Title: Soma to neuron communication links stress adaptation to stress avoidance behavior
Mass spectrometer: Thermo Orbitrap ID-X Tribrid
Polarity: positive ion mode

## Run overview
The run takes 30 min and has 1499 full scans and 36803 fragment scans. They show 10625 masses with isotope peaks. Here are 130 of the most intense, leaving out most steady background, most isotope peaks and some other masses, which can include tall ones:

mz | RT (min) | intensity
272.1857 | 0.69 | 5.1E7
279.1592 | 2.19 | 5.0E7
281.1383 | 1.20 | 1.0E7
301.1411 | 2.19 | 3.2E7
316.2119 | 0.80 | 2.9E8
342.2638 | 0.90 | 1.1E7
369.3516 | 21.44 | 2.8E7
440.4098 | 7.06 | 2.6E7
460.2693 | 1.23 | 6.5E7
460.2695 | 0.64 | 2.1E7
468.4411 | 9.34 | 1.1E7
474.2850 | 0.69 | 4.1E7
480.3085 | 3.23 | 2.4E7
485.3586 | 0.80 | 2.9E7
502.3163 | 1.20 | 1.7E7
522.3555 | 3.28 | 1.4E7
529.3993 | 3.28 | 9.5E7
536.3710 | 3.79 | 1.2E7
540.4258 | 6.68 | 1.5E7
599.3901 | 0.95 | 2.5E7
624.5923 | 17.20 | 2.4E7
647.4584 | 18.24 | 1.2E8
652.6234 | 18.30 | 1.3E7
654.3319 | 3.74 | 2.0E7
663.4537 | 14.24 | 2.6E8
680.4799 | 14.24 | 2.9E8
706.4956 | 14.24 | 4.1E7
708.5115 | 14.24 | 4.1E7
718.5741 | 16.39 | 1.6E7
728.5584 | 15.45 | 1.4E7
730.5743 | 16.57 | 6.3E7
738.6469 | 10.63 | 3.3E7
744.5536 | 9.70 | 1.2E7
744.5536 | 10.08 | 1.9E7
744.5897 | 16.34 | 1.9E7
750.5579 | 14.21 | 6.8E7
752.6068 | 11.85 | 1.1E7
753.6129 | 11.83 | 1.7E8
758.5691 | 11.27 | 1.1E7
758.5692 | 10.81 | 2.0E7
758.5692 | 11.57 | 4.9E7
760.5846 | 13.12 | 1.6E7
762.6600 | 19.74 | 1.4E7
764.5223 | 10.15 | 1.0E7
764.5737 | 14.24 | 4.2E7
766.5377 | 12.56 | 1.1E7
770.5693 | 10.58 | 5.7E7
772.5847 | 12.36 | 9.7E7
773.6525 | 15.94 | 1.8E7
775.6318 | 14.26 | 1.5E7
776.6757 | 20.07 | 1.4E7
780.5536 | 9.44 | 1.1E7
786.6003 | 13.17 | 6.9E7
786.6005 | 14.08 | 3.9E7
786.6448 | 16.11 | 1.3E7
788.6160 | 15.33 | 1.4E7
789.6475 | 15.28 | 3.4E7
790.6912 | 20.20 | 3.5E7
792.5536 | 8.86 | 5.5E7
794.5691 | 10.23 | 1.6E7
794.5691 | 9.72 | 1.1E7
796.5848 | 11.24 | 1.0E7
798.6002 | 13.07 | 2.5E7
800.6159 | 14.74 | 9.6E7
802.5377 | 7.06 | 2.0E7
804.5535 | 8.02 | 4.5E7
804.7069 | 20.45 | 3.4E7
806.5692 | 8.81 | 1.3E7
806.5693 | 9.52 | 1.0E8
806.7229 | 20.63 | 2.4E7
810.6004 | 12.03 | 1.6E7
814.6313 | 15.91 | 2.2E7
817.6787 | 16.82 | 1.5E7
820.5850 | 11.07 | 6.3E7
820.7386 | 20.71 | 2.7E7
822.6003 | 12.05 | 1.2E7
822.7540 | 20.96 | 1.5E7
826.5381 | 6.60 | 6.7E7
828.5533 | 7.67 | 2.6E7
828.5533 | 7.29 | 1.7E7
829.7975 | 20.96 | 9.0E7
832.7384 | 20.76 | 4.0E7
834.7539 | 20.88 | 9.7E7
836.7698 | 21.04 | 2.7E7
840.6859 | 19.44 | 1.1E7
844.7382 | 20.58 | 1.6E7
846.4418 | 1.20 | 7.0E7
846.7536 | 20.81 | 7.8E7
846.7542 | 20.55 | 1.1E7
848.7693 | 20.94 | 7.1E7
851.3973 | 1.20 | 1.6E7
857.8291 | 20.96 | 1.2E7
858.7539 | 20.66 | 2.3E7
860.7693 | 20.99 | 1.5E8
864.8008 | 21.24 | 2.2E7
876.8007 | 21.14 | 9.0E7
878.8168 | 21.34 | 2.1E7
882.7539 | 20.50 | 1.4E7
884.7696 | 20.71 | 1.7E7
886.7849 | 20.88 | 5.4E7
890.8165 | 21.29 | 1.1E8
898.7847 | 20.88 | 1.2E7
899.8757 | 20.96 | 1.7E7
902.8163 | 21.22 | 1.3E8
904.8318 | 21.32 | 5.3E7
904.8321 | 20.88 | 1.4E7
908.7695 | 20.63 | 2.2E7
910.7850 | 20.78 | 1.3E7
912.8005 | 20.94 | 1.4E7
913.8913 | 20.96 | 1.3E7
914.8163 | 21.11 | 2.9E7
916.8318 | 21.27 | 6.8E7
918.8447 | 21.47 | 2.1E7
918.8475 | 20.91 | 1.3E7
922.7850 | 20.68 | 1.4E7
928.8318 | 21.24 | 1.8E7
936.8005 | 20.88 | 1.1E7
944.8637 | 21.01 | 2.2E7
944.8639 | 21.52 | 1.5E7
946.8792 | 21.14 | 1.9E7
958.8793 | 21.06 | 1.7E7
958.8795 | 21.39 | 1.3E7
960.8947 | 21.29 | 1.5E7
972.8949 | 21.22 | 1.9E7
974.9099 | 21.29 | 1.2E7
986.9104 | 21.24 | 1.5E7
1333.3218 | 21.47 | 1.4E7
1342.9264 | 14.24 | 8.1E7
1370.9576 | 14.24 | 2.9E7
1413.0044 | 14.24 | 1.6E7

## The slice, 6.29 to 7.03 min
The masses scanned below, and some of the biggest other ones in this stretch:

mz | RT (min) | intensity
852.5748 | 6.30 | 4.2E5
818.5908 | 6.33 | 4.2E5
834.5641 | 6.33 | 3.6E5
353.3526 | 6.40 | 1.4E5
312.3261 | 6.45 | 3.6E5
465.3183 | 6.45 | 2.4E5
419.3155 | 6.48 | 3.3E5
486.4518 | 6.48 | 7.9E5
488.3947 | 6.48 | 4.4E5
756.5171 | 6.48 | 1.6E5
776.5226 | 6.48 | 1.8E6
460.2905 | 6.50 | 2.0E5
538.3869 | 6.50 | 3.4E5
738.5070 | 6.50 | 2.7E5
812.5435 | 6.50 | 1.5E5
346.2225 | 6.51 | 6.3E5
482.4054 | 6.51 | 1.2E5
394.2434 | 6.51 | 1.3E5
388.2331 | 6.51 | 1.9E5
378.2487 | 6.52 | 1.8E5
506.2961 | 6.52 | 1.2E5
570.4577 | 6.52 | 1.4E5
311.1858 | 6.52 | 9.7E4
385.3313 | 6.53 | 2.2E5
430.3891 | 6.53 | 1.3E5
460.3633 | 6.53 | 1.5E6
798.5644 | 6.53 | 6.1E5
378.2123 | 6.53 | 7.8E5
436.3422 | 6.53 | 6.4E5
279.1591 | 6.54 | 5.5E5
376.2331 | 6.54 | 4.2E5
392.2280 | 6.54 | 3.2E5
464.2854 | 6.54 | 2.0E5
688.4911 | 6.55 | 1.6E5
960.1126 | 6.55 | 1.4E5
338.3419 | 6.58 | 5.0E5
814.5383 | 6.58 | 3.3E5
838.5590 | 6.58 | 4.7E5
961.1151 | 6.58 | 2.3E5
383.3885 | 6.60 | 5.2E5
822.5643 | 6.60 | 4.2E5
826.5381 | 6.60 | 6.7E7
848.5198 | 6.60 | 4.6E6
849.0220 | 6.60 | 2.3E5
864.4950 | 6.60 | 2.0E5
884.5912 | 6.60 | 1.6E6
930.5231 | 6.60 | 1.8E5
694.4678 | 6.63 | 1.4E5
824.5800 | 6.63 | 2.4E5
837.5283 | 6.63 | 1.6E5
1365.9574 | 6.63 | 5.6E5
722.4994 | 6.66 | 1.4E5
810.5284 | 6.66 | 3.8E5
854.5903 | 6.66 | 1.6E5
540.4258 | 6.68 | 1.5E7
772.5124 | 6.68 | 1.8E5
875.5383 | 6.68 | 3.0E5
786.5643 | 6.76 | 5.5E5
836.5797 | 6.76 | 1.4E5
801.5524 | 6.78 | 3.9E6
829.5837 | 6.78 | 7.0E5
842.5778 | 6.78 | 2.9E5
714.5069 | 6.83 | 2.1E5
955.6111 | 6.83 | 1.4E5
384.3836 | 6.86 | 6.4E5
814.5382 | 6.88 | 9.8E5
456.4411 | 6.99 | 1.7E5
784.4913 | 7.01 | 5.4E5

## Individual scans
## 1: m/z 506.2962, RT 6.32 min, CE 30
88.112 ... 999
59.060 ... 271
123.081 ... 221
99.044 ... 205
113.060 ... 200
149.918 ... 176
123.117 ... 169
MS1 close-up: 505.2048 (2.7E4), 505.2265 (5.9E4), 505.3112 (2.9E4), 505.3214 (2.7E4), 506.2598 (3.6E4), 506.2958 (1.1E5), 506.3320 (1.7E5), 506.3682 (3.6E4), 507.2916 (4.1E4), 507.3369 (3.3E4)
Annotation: Low-mass fragments fit 113.060 C6H9O2+, 99.044 C5H7O2+, 88.112 C5H14N+, 59.060 C2H7N2+. No confident formula. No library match. The spectrum may be mixed.

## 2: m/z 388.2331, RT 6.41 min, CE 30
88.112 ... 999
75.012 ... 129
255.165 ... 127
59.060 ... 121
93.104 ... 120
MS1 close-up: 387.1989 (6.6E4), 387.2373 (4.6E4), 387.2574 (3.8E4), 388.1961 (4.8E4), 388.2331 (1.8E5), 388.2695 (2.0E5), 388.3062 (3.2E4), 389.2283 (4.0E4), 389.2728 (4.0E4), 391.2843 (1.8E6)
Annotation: Tentative composition C19H34NO7+. This ion alone may not settle the call. The spectrum may be mixed.
Annotated peaks: 88.112: C5H14N+

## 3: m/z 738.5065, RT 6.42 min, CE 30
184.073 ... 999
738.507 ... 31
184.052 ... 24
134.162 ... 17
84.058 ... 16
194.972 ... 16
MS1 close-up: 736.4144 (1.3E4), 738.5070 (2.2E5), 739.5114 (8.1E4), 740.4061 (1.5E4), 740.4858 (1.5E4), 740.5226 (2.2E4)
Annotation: Tentative composition C41H73NO8P+. Class: Glycerophospholipids.
Annotated peaks: 184.073: C5H15NO4P+; 738.507: C41H73NO8P+ precursor

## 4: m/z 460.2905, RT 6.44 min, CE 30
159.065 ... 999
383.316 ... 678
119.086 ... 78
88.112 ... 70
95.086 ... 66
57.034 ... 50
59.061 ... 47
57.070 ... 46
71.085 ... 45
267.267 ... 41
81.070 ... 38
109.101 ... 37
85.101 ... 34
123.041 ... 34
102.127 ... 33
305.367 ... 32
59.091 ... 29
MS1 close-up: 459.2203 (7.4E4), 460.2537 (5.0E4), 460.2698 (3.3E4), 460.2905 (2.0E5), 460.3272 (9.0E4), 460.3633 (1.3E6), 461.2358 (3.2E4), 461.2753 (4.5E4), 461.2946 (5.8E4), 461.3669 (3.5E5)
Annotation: Low-mass fragments fit 159.065 C7H11O4+, 119.086 C9H11+, 95.086 C7H11+, 88.112 C5H14N+, 57.034 C3H5O+. No confident formula. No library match. The spectrum may be mixed.

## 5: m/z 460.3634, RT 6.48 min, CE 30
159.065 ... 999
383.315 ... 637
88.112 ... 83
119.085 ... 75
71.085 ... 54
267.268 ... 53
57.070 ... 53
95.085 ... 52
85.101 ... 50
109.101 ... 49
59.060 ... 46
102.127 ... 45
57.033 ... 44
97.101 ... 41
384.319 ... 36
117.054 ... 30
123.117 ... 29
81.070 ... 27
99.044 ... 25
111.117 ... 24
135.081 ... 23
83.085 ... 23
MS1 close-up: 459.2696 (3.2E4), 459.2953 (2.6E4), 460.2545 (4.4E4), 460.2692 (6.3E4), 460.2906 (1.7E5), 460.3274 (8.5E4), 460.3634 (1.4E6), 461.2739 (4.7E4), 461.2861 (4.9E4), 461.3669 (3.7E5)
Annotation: The ion is C25H50NO6+.
Annotated peaks: 57.033: C3H5O+; 57.070: C4H9+; 71.085: C5H11+; 85.101: C6H13+; 95.085: C7H11+; 97.101: C7H13+; 109.101: C8H13+; 119.085: C9H11+; 159.065: C7H11O4+; 267.268: C18H35O+; 383.315: C23H43O4+

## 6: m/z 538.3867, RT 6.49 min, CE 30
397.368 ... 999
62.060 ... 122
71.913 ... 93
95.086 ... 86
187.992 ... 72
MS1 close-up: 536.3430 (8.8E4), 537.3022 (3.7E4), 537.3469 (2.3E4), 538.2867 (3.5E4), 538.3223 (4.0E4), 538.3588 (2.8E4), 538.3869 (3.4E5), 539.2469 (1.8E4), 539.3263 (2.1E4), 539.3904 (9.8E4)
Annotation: Lipid: LPE 22:0 (C27H56NO7P, [M+H]+).
Annotated peaks: 62.060: C2H8NO+; 95.086: C7H11+; 397.368: C25H49O3+

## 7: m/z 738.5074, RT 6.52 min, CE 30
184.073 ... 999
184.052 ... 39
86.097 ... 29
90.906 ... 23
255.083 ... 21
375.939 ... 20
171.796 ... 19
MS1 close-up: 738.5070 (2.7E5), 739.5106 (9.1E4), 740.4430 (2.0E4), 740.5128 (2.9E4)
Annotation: Tentative composition C41H73NO8P+. Class: Glycerophospholipids.
Annotated peaks: 184.073: C5H15NO4P+

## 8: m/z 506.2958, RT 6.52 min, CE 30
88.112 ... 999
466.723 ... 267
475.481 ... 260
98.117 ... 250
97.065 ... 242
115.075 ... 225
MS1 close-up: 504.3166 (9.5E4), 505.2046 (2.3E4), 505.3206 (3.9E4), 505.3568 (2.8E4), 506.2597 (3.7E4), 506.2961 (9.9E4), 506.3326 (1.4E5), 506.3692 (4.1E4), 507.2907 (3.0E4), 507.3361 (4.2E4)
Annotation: Low-mass fragments fit 115.075 C6H11O2+, 97.065 C6H9O+, 88.112 C5H14N+. Tentative formulas, best first: C24H44NO10+, score 0.35. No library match. The spectrum may be mixed.

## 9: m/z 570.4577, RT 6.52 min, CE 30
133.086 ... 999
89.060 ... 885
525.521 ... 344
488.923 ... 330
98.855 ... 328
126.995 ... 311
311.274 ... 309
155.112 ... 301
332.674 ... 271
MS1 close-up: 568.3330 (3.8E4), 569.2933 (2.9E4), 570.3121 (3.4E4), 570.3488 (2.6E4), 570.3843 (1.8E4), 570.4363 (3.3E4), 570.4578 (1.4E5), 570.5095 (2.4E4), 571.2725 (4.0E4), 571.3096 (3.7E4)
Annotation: The ion is C29H64NO9+. This scan alone may not settle the call.

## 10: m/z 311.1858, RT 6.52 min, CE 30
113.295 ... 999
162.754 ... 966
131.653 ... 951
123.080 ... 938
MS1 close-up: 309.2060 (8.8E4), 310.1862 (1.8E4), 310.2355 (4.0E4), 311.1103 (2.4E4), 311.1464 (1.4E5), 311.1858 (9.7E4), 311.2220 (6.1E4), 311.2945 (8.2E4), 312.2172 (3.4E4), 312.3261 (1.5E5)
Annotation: Tentative composition C17H27O5+. This ion alone may not settle the call. Much of the strong signal is not assigned to this ion. The spectrum may be mixed.

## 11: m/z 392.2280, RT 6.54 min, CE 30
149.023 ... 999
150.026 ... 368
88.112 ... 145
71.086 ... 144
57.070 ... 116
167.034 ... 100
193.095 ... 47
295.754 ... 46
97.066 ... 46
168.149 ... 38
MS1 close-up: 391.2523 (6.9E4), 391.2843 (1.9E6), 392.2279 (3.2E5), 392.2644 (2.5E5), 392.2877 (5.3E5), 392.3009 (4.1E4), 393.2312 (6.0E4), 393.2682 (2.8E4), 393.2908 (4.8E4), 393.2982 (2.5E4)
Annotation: Tentative composition C18H34NO8+. This ion alone may not settle the call. The spectrum may be mixed.
Annotated peaks: 57.070: C4H9+; 71.086: C5H11+; 88.112: C5H14N+; 149.023: C8H5O3+; 167.034: C8H7O4+

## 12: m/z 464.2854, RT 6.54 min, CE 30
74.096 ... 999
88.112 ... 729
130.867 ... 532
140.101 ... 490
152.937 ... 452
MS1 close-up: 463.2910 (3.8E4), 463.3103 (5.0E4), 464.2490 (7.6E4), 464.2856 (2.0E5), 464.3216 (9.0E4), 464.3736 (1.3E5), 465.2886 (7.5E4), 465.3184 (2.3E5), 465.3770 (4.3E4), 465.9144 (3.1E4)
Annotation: Tentative composition C22H42NO9+. This ion alone may not settle the call. The spectrum may be mixed.
Annotated peaks: 74.096: C4H12N+; 88.112: C5H14N+

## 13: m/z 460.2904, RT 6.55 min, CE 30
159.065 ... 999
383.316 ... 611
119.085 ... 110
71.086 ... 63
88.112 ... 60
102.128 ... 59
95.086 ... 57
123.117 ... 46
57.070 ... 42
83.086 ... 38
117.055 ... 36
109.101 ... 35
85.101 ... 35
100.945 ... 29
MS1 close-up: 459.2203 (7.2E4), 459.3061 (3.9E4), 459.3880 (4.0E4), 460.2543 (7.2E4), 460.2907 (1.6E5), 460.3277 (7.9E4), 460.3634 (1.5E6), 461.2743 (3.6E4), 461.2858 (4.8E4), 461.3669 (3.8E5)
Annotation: Low-mass fragments fit 159.065 C7H11O4+, 119.085 C9H11+, 102.128 C6H16N+, 95.086 C7H11+, 88.112 C5H14N+, 71.086 C5H11+. No confident formula. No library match. The spectrum may be mixed.

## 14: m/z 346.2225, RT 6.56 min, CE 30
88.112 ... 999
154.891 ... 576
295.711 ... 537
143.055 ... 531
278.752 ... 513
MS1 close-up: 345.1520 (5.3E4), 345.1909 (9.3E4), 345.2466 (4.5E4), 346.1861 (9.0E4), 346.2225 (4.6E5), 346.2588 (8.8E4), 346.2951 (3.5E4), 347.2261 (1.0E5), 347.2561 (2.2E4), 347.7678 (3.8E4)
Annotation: Tentative composition C17H32NO6+. This scan alone may not settle the call. Much of the strong signal is not assigned to this ion.

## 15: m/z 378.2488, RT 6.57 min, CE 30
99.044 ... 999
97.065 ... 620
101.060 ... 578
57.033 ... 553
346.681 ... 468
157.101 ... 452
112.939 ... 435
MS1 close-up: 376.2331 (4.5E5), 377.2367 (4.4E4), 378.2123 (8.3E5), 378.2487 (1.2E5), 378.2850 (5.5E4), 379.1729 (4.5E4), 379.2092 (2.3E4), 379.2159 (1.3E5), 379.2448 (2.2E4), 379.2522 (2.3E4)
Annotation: The ion is C18H36NO7+.
Annotated peaks: 57.033: C3H5O+; 97.065: C6H9O+; 99.044: C5H7O2+; 101.060: C5H9O2+; 157.101: C12H13+

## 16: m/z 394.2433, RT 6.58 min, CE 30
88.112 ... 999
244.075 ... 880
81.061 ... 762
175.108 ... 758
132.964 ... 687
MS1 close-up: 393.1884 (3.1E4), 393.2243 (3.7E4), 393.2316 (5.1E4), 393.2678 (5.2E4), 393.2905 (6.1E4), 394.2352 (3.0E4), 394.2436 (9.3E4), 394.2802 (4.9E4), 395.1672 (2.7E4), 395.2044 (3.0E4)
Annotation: Tentative composition C18H36NO8+. This ion alone may not settle the call. Much of the strong signal is not assigned to this ion. The spectrum may be mixed.

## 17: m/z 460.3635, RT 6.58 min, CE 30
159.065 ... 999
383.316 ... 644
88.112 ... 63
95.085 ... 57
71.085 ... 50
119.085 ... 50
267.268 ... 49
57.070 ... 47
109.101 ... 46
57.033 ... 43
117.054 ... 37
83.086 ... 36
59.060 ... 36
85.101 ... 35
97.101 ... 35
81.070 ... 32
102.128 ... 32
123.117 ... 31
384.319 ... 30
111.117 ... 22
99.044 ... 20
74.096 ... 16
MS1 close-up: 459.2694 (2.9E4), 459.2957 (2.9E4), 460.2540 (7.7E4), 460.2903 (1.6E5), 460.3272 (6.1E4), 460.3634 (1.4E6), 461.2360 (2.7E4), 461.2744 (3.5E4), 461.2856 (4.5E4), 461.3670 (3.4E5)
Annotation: The ion is C25H50NO6+. Class: Glycerolipids.
Annotated peaks: 57.033: C3H5O+; 57.070: C4H9+; 71.085: C5H11+; 95.085: C7H11+; 109.101: C8H13+; 119.085: C9H11+; 159.065: C7H11O4+; 267.268: C18H35O+; 383.316: C23H43O4+

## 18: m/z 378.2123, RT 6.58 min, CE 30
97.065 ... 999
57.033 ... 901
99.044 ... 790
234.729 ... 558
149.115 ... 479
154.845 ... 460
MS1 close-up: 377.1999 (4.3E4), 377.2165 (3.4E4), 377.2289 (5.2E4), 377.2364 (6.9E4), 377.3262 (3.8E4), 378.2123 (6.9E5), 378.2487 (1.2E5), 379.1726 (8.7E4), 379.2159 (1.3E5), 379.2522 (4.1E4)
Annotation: Tentative composition C17H32NO8+. This scan alone may not settle the call.
Candidates for C17H28O8 [M+NH4]+, with the chance of each: C(OCC(COCC1CO1)(COCC1CO1)COCC1CO1)C1CO1 (0.15); not listed (0.85)
Annotated peaks: 57.033: C3H5O+; 97.065: C6H9O+; 99.044: C5H7O2+

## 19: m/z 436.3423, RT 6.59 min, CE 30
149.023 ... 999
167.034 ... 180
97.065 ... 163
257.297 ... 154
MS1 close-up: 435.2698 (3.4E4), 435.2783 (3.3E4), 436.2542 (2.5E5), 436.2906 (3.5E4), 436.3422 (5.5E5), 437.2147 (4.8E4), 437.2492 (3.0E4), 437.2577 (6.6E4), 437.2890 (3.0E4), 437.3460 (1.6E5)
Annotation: The ion is C26H46NO4+. Class: Benzene and substituted derivatives.
Candidates for C26H42O4 [M+NH4]+, with the chance of each: Dinonyl phthalate, CCCCCCCCCOC(=O)c1ccccc1C(=O)OCCCCCCCCC (0.16); 2-octadecoxycarbonylbenzoic acid, CCCCCCCCCCCCCCCCCCOC(=O)c1ccccc1C(=O)O (0.05); Octyl decyl phthalate, CCCCCCCCCCOC(=O)c1ccccc1C(=O)OCCCCCCCC (0.04); not listed (0.75)
Annotated peaks: 97.065: C6H9O+; 149.023: C8H5O3+; 167.034: C8H7O4+

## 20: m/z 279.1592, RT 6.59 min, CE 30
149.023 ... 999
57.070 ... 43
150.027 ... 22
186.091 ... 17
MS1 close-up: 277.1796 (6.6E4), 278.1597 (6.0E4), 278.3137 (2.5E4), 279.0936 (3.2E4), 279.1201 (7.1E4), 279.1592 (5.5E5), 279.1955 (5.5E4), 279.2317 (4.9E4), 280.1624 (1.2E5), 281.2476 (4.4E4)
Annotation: Tentatively Dibutyl phthalate, CCCCOC(=O)c1ccccc1C(=O)OCCCC or a related isomer (C16H22O4, [M+H]+).
Annotated peaks: 57.070: C4H9+; 149.023: C8H5O3+

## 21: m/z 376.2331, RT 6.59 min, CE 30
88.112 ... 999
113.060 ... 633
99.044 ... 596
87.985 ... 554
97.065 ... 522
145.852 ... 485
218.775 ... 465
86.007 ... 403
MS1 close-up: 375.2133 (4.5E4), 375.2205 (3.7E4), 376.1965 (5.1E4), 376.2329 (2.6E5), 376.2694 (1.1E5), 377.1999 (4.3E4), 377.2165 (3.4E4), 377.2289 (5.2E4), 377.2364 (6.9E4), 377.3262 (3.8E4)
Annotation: Tentative composition C18H34NO7+. This scan alone may not settle the call.
Annotated peaks: 88.112: C5H14N+; 97.065: C6H9O+; 99.044: C5H7O2+; 113.060: C6H9O2+

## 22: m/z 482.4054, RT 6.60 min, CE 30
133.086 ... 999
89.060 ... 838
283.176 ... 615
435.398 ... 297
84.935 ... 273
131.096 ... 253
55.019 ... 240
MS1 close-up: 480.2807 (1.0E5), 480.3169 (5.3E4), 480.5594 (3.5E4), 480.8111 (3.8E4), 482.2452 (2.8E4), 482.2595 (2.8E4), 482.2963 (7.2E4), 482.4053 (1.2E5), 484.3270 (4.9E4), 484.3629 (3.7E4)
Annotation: C25H56NO7+; most likely C25H52O7 as [M+NH4]+. No structure assigned. Class: Organooxygen compounds.
Annotated peaks: 283.176: C12H27O7+

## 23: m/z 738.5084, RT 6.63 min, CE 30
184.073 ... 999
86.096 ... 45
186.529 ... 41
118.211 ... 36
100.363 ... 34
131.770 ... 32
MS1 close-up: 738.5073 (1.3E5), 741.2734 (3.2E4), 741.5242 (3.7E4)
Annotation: Tentative composition C41H73NO8P+.
Annotated peaks: 86.096: C5H12N+; 184.073: C5H15NO4P+

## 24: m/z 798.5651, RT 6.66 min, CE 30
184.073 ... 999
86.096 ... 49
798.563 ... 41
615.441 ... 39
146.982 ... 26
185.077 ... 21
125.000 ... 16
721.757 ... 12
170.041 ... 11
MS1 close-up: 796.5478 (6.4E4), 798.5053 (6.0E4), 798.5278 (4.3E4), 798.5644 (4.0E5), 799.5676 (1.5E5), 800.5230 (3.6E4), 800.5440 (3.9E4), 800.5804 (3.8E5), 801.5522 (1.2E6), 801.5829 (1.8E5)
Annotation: [M+H]+ of PC 36:4;O, C44H80NO9P.
Annotated peaks: 86.096: C5H12N+; 184.073: C5H15NO4P+; 798.563: C44H81NO9P+ precursor

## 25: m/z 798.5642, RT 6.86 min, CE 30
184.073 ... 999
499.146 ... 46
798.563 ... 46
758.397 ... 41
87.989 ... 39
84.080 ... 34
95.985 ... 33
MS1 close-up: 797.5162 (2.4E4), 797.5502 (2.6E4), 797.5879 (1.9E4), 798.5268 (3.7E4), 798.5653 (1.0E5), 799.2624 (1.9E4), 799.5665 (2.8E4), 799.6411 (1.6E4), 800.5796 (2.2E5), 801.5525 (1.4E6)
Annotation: C44H81NO9P+; most likely C44H80NO9P as [M+H]+. No structure assigned.
Annotated peaks: 184.073: C5H15NO4P+; 798.563: C44H81NO9P+ precursor

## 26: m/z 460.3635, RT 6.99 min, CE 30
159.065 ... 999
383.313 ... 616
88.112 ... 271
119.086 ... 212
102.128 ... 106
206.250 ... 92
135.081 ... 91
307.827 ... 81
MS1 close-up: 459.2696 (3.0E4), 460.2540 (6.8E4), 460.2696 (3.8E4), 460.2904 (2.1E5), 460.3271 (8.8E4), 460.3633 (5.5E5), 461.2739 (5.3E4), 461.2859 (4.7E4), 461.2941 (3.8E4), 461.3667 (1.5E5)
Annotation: The ion is C25H50NO6+. Class: Glycerolipids.
Annotated peaks: 119.086: C9H11+; 135.081: C9H11O+; 159.065: C7H11O4+

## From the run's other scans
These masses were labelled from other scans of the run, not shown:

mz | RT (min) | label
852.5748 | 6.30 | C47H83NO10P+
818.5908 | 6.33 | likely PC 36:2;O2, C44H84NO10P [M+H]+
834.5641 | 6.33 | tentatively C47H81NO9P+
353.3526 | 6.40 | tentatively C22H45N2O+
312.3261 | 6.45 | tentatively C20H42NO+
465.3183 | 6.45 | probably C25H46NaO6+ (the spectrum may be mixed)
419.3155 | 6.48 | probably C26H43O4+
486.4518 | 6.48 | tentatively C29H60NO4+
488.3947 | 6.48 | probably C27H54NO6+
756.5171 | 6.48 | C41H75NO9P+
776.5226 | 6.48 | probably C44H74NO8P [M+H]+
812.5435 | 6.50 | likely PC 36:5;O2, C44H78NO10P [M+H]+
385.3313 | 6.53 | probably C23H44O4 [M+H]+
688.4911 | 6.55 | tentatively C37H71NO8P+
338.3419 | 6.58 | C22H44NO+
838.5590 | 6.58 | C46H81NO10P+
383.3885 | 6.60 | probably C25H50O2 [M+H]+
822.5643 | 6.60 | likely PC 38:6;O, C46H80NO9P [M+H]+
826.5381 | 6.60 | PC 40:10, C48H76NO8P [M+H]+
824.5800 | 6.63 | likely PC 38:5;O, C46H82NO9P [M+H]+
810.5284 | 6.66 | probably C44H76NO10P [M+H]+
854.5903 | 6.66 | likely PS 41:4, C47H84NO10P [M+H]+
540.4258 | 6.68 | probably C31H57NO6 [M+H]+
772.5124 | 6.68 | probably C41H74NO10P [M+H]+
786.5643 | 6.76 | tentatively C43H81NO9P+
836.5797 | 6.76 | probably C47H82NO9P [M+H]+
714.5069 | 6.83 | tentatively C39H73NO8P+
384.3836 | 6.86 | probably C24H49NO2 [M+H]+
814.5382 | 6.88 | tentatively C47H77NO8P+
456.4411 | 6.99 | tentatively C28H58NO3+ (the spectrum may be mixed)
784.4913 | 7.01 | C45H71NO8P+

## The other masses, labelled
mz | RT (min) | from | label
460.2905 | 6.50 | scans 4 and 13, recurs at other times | unassigned (perhaps background, or a peak's tail)
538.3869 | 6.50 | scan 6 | LPE 22:0, C27H56NO7P [M+H]+
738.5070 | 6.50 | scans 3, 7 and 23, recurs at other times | tentatively C41H73NO8P+ (perhaps background, or a peak's tail)
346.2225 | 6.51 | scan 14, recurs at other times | tentatively C17H32NO6+ (the spectrum may be mixed) (perhaps background, or a peak's tail)
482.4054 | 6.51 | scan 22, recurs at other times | probably C25H52O7 [M+NH4]+ (perhaps background, or a peak's tail)
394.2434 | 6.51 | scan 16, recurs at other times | tentatively C18H36NO8+ (the spectrum may be mixed) (perhaps background, or a peak's tail)
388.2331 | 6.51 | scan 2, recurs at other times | tentatively C19H34NO7+ (the spectrum may be mixed) (perhaps background, or a peak's tail)
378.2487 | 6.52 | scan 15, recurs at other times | C18H36NO7+ (perhaps background, or a peak's tail)
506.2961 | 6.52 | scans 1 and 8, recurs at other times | unassigned (perhaps background, or a peak's tail)
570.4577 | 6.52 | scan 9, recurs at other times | probably C29H64NO9+ (perhaps background, or a peak's tail)
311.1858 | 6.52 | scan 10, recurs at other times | tentatively C17H27O5+ (the spectrum may be mixed) (perhaps background, or a peak's tail)
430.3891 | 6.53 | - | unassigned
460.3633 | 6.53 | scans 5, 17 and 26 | C25H50NO6+
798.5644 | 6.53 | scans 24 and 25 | PC 36:4;O, C44H80NO9P [M+H]+
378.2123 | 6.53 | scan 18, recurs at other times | tentatively C17H32NO8+ (perhaps background, or a peak's tail)
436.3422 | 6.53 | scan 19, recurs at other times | C26H46NO4+ (perhaps background, or a peak's tail)
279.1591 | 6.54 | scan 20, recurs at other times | tentatively Dibutyl phthalate or an isomer, C16H22O4 [M+H]+, usually a lab contaminant (perhaps background, or a peak's tail)
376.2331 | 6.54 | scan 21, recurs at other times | tentatively C18H34NO7+ (perhaps background, or a peak's tail)
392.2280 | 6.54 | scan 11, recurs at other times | tentatively C18H34NO8+ (the spectrum may be mixed) (perhaps background, or a peak's tail)
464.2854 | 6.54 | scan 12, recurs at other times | tentatively C22H42NO9+ (the spectrum may be mixed) (perhaps background, or a peak's tail)
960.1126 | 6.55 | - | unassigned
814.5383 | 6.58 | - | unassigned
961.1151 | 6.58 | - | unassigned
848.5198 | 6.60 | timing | probably [M+Na]+ of the molecule that gives 826.5381 (PC 40:10)
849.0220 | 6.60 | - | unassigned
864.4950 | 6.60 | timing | probably [M+K]+ of the molecule that gives 826.5381 (PC 40:10)
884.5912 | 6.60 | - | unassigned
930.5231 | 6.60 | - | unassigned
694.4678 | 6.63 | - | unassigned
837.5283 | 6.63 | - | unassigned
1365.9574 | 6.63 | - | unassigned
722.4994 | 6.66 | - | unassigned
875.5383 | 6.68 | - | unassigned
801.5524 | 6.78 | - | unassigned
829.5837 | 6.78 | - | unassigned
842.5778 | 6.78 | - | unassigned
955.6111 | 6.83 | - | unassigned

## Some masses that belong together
- At 6.60 min, 3 masses probably come from one molecule, PC 40:10 (C48H76NO8P): 826.5381 [M+H]+, 848.5198 [M+Na]+ and 864.4950 [M+K]+.